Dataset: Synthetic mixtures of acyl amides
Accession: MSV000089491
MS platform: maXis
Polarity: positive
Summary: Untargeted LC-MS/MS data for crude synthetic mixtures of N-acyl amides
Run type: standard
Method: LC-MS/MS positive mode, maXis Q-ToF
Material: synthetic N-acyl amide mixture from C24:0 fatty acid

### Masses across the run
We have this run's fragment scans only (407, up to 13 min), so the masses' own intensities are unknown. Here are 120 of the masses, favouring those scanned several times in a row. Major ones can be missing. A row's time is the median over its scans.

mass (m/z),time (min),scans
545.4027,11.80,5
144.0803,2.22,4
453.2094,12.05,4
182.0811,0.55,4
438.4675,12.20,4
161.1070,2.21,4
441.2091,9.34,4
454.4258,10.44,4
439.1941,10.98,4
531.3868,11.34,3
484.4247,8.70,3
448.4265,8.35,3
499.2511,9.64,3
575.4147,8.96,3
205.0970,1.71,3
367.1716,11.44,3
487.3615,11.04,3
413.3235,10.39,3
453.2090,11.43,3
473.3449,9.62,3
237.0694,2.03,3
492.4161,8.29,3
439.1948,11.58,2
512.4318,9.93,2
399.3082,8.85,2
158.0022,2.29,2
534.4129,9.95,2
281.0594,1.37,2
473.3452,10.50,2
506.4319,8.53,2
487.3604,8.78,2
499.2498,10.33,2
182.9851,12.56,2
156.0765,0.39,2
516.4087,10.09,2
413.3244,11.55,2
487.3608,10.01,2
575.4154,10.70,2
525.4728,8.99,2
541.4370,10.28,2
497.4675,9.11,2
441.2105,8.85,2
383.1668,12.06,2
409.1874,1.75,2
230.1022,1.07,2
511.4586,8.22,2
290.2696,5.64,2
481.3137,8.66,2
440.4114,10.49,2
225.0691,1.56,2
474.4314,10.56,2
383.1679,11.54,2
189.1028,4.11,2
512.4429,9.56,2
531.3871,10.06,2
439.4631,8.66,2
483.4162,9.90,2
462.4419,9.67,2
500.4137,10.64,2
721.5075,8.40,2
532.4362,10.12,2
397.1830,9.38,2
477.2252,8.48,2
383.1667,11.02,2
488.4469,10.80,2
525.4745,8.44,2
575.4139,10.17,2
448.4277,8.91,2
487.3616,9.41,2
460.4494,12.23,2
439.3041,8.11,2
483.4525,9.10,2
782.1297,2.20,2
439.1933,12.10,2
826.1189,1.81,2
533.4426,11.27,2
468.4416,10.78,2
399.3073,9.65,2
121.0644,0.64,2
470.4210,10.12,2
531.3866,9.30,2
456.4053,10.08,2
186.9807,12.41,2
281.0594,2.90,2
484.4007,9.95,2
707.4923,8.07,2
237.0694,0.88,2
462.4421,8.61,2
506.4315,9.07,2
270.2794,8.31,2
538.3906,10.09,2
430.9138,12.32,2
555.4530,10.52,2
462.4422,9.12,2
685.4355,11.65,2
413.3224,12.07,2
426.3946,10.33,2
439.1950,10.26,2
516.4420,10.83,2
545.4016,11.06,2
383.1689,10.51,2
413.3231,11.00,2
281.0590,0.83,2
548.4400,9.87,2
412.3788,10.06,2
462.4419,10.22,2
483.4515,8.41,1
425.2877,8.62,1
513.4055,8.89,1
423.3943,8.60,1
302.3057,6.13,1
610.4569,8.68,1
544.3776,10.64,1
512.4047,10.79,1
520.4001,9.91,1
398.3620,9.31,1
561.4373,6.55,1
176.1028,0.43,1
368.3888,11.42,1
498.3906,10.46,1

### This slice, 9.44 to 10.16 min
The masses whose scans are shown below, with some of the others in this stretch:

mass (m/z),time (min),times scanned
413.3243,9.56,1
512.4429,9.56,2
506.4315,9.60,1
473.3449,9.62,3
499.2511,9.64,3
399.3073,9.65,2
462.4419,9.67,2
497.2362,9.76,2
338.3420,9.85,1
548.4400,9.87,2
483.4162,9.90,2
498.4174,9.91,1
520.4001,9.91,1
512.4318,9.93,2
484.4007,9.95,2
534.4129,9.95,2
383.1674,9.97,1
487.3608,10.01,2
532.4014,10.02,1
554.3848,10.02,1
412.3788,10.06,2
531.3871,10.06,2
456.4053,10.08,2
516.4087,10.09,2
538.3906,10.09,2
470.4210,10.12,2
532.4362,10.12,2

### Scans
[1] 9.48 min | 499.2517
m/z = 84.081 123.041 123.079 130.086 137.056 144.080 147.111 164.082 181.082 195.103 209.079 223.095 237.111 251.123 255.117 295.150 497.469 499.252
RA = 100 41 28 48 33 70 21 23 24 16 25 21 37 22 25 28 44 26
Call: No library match. No formula scored well. Low-mass fragments fit 144.080 C10H10N+, 84.081 C5H10N+. Often a marker: 84.081 (lysine or pipecolate immonium); isomers are possible.

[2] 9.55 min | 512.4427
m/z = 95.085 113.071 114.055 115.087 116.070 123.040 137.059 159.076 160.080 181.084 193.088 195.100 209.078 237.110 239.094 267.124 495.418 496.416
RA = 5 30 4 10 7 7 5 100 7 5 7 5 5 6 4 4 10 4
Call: Level 3: C29H57N3O4 | [M+H]+ | CCCCCCCCCCCCCCCCCCCCCCC(=O)NC(CCCNC(N)=O)C(=O)O or isomer Chain, branch and double-bond positions are not determined.

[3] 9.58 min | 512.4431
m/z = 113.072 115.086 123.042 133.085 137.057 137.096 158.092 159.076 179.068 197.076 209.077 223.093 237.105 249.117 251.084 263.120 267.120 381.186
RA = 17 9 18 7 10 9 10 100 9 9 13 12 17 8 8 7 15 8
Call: Likely formula C29H57N3O4 ([M+H]+, ion C29H58N3O4+). Likely class: Carboxylic acids and derivatives.

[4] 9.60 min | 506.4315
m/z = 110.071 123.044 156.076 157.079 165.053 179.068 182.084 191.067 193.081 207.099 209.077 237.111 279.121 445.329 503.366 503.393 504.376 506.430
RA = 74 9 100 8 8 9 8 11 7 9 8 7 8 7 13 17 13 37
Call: [M+H]+ of C30H55N3O3; a weak lead is CCCCCCCCCCCCCCCCCCCCCCCC(=O)NC(Cc1ncc[nH]1)C(=O)O or something close to it. Likely class: Carboxylic acids and derivatives.
Possible structures for C30H55N3O3 [M+H]+ (probability):
- CCCCCCCCCCCCCCCCCCCCCCCC(=O)NC(Cc1ncc[nH]1)C(=O)O 0.15
- 3-(1H-imidazol-5-yl)-2-(tetracosanoylamino)propanoic acid, CCCCCCCCCCCCCCCCCCCCCCCC(=O)NC(Cc1cnc[nH]1)C(=O)O (in silico) 0.07
- not listed 0.78

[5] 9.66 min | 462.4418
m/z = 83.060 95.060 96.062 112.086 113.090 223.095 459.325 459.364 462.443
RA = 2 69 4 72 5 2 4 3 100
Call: Likely formula C29H55N3O ([M+H]+, ion C29H56N3O+). Likely class: Fatty Acyls.
Possible structures for C29H55N3O [M+H]+ (probability):
- histamine-C24:0, CCCCCCCCCCCCCCCCCCCCCCCC(=O)NCCc1ncc[nH]1 0.17
- not listed 0.83

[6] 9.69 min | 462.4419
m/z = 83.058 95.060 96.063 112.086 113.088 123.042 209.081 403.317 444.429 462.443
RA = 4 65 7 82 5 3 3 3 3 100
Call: Neutral formula C29H55N3O ([M+H]+); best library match histamine-C24:0, SMILES CCCCCCCCCCCCCCCCCCCCCCCC(=O)NCCc1ncc[nH]1. The isomer CCCCCCCCCCCCCCCCCCCCCCCC(=O)NCCc1c[nH]cn1 fits about as well.

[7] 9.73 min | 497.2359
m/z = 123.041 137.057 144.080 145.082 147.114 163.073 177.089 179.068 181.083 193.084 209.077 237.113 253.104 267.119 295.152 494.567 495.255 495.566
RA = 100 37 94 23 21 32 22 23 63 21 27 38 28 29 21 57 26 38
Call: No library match. No formula scored well. Low-mass fragments fit 144.080 C10H10N+.

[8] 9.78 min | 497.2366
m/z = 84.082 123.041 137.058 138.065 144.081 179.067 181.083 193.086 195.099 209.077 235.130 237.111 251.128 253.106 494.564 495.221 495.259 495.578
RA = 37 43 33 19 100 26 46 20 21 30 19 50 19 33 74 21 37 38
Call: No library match. No formula scored well. Low-mass fragments fit 138.065 C6H8N3O+.

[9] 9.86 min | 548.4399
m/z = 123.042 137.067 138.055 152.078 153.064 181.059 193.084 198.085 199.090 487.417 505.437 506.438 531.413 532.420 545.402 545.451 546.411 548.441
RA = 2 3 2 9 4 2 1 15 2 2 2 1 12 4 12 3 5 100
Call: Likely formula C30H59N3O4 ([M+Na]+, ion C30H59N3NaO4+). Likely class: Carboxylic acids and derivatives.
Possible structures for C30H59N3O4 [M+Na]+ (probability):
- 5-(carbamoylamino)-2-(tetracosanoylamino)pentanoic acid, CCCCCCCCCCCCCCCCCCCCCCCC(=O)NC(CCCNC(N)=O)C(=O)O (in silico) 0.19
- not listed 0.81

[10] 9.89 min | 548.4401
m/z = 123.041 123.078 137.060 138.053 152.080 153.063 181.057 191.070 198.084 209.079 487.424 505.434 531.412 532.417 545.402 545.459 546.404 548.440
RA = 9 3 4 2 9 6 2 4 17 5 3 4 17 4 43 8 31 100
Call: Likely formula C30H59N3O4 ([M+Na]+, ion C30H59N3NaO4+).

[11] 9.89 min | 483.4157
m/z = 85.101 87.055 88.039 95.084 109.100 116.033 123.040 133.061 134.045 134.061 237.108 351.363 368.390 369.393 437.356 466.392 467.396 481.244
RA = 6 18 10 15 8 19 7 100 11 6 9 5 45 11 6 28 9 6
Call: Likely formula C28H54N2O4 ([M+H]+, ion C28H55N2O4+). Likely class: Carboxylic acids and derivatives.
Possible structures for C28H54N2O4 [M+H]+ (probability):
- 4-amino-4-oxo-2-(tetracosanoylamino)butanoic acid, CCCCCCCCCCCCCCCCCCCCCCCC(=O)NC(CC(N)=O)C(=O)O (in silico) 0.12
- not listed 0.88

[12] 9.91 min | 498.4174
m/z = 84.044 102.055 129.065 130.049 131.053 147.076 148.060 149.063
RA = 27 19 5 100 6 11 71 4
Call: C29H55NO5, [M+H]+, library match (level 2). SMILES CCCCCCCCCCCCCCCCCCCCCCCC(=O)NC(CCC(=O)O)C(=O)O Chain, branch and double-bond positions are not determined.

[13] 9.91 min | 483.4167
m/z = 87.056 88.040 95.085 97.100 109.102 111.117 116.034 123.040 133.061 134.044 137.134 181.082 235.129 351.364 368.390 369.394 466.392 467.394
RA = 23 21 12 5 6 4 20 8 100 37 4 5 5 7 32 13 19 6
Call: Likely formula C28H54N2O4 ([M+H]+, ion C28H55N2O4+). Likely class: Carboxylic acids and derivatives.
Possible structures for C28H54N2O4 [M+H]+ (probability):
- 4-amino-4-oxo-2-(tetracosanoylamino)butanoic acid, CCCCCCCCCCCCCCCCCCCCCCCC(=O)NC(CC(N)=O)C(=O)O (in silico) 0.12
- not listed 0.88

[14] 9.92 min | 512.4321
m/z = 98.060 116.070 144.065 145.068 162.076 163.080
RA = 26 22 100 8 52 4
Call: [M+H]+ of C30H57NO5; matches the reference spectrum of C(CCCC)CCCCCCCCCCCCCCCCCCC(=O)NC(CCCC(=O)O)C(=O)O. Chain isomers are possible.

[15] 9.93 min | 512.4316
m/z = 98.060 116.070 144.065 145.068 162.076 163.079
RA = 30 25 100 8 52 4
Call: C30H57NO5, [M+H]+, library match (level 2). SMILES CCCCCCCCCCCCCCCCCCCCCCCC(=O)NC(CCCC(=O)O)C(=O)O Chain, branch and double-bond positions are not determined.

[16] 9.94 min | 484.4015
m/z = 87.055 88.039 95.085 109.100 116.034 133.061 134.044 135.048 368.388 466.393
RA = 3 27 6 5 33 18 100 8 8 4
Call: Likely formula C28H53NO5 ([M+H]+, ion C28H54NO5+). Likely class: Carboxylic acids and derivatives.

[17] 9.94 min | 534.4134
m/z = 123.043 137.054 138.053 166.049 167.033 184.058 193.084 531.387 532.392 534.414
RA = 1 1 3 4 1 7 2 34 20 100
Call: Elutes with scan 14, and together they fit one molecule, C30H57NO5, as [M+H]+ there and [M+Na]+ here. The ion is then C30H57NNaO5+.

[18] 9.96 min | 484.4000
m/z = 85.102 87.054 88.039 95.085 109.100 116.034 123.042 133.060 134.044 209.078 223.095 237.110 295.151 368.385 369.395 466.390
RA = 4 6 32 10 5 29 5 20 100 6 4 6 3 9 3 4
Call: Likely formula C28H53NO5 ([M+H]+, ion C28H54NO5+). Likely class: Carboxylic acids and derivatives.

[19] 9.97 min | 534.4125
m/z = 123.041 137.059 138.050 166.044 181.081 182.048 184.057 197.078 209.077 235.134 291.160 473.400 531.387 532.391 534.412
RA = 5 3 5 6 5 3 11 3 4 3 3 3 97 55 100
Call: Elutes with scan 14, and together they fit one molecule, C30H57NO5, as [M+H]+ there and [M+Na]+ here. The ion is then C30H57NNaO5+.

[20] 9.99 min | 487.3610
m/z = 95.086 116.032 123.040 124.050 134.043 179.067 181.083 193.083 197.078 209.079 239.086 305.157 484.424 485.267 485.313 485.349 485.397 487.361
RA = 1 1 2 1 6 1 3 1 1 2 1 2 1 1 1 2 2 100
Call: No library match. No formula scored well. Low-mass fragments fit 124.050 C5H6N3O+.

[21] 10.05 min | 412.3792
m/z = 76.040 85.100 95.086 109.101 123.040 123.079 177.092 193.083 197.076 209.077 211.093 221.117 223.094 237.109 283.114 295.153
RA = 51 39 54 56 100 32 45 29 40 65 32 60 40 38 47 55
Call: Best ion formula, uncertain: C25H50NO3+. Some main peaks are unassigned, so the spectrum may be mixed.

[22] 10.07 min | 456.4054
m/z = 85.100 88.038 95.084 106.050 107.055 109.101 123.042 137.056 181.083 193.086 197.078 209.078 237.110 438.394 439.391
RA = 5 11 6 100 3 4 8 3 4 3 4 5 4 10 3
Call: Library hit: CCCCCCCCCCCCCCCCCCCCCCCC(=O)NC(CO)C(=O)O; C27H53NO4; [M+H]+. Branching and double-bond position are not determined by this spectrum.

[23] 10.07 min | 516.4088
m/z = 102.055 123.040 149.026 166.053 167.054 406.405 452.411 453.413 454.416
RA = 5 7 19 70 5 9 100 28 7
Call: Best ion formula, uncertain: C29H58NO4S+. This ion alone may not settle the call.

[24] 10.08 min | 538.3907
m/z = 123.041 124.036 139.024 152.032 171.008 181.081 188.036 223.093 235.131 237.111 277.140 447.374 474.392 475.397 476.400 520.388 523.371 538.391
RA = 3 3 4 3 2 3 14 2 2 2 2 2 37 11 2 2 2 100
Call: Likely formula C29H57NO4S ([M+Na]+, ion C29H57NNaO4S+). Likely class: Carboxylic acids and derivatives. This ion alone may not settle the call.

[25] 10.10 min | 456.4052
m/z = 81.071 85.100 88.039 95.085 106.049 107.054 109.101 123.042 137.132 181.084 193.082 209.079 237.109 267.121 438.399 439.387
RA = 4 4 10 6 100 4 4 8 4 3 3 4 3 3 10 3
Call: C27H53NO4, [M+H]+, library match (level 2). SMILES N(C(=O)CCCCCCCCCCCCCCCCCCCCCCC)C(CO)C(=O)O Chain, branch and double-bond positions are not determined.

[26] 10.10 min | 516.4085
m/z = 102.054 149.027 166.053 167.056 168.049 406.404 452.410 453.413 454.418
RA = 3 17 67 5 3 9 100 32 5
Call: Appears at about the same time as scan 24, and the two masses fit one molecule, C29H57NO4S, as [M+Na]+ there and [M+H]+ here. The ion is then C29H58NO4S+.
Possible structures for C29H57NO4S [M+H]+ (probability):
- CCCCCCCCCCCCCCCCCCCCCCCC(=O)NC(CCS(C)=O)C(=O)O (in silico) 0.13
- not listed 0.87

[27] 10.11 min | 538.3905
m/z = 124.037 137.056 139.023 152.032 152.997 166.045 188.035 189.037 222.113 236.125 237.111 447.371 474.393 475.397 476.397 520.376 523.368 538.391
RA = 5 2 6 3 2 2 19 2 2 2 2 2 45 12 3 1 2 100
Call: Ion formula C29H57NNaO4S+; adduct and structure open. This ion alone may not settle the call.

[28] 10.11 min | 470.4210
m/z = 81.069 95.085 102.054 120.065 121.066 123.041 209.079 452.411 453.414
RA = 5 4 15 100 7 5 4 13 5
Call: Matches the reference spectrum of Thr-C24:0. Formula C28H55NO4, ion [M+H]+, structure CCCCCCCCCCCCCCCCCCCCCCCC(=O)NC(C(=O)O)C(C)O. Branching and double-bond position are not determined by this spectrum.

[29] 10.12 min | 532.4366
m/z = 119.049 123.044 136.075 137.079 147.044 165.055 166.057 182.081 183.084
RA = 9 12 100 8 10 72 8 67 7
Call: Level 2: C33H57NO4 | [M+H]+ | CCCCCCCCCCCCCCCCCCCCCCCC(=O)NC(Cc1ccc(O)cc1)C(=O)O Chain isomers are possible.

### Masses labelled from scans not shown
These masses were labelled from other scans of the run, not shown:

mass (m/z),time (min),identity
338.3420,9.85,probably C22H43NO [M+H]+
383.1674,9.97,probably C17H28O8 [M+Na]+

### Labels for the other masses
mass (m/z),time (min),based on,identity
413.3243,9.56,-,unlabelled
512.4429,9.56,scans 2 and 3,"tentatively CCCCCCCCCCCCCCCCCCCCCCC(=O)NC(CCCNC(N)=O)C(=O)O or an isomer, C29H57N3O4 [M+H]+"
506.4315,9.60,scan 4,"tentatively CCCCCCCCCCCCCCCCCCCCCCCC(=O)NC(Cc1ncc[nH]1)C(=O)O or an isomer, C30H55N3O3 [M+H]+"
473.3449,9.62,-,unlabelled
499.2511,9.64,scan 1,unlabelled
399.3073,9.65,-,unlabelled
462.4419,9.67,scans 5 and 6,"putatively histamine-C24:0 or an isomer, C29H55N3O [M+H]+"
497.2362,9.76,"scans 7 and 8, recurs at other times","unlabelled (perhaps background, or a peak's tail)"
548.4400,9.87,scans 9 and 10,probably C30H59N3O4 [M+Na]+
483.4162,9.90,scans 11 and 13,probably C28H54N2O4 [M+H]+
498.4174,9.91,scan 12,"putatively CCCCCCCCCCCCCCCCCCCCCCCC(=O)NC(CCC(=O)O)C(=O)O or an isomer, C29H55NO5 [M+H]+"
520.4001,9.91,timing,probably [M+Na]+ of the molecule that gives 498.4174 (C29H55NO5)
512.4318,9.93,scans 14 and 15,"putatively CCCCCCCCCCCCCCCCCCCCCCCC(=O)NC(CCCC(=O)O)C(=O)O or an isomer, C30H57NO5 [M+H]+"
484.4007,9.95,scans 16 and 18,probably C28H53NO5 [M+H]+
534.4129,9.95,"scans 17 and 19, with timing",probably [M+Na]+ of the molecule that gives 512.4318 (C30H57NO5)
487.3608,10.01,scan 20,unlabelled
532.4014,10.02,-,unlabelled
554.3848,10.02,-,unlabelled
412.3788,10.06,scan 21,tentatively C25H50NO3+ (the spectrum may be mixed)
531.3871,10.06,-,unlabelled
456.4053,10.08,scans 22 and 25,"putatively CCCCCCCCCCCCCCCCCCCCCCCC(=O)NC(CO)C(=O)O or an isomer, C27H53NO4 [M+H]+"
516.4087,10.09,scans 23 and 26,probably C29H57NO4S [M+H]+
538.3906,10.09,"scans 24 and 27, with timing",probably [M+Na]+ of the molecule that gives 516.4087 (C29H57NO4S)
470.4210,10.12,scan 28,"putatively Thr-C24:0 or an isomer, C28H55NO4 [M+H]+"
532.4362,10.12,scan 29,"putatively CCCCCCCCCCCCCCCCCCCCCCCC(=O)NC(Cc1ccc(O)cc1)C(=O)O or an isomer, C33H57NO4 [M+H]+"

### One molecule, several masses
- At 9.91 min, 2 masses probably come from one molecule, putatively CCCCCCCCCCCCCCCCCCCCCCCC(=O)NC(CCC(=O)O)C(=O)O or an isomer (C29H55NO5): 498.4174 [M+H]+ and 520.4001 [M+Na]+.
- At 9.93 min, 2 masses probably come from one molecule, putatively CCCCCCCCCCCCCCCCCCCCCCCC(=O)NC(CCCC(=O)O)C(=O)O or an isomer (C30H57NO5): 512.4318 [M+H]+ and 534.4129 [M+Na]+.
- At 10.09 min, 2 masses probably come from one molecule, C29H57NO4S: 516.4087 [M+H]+ and 538.3906 [M+Na]+.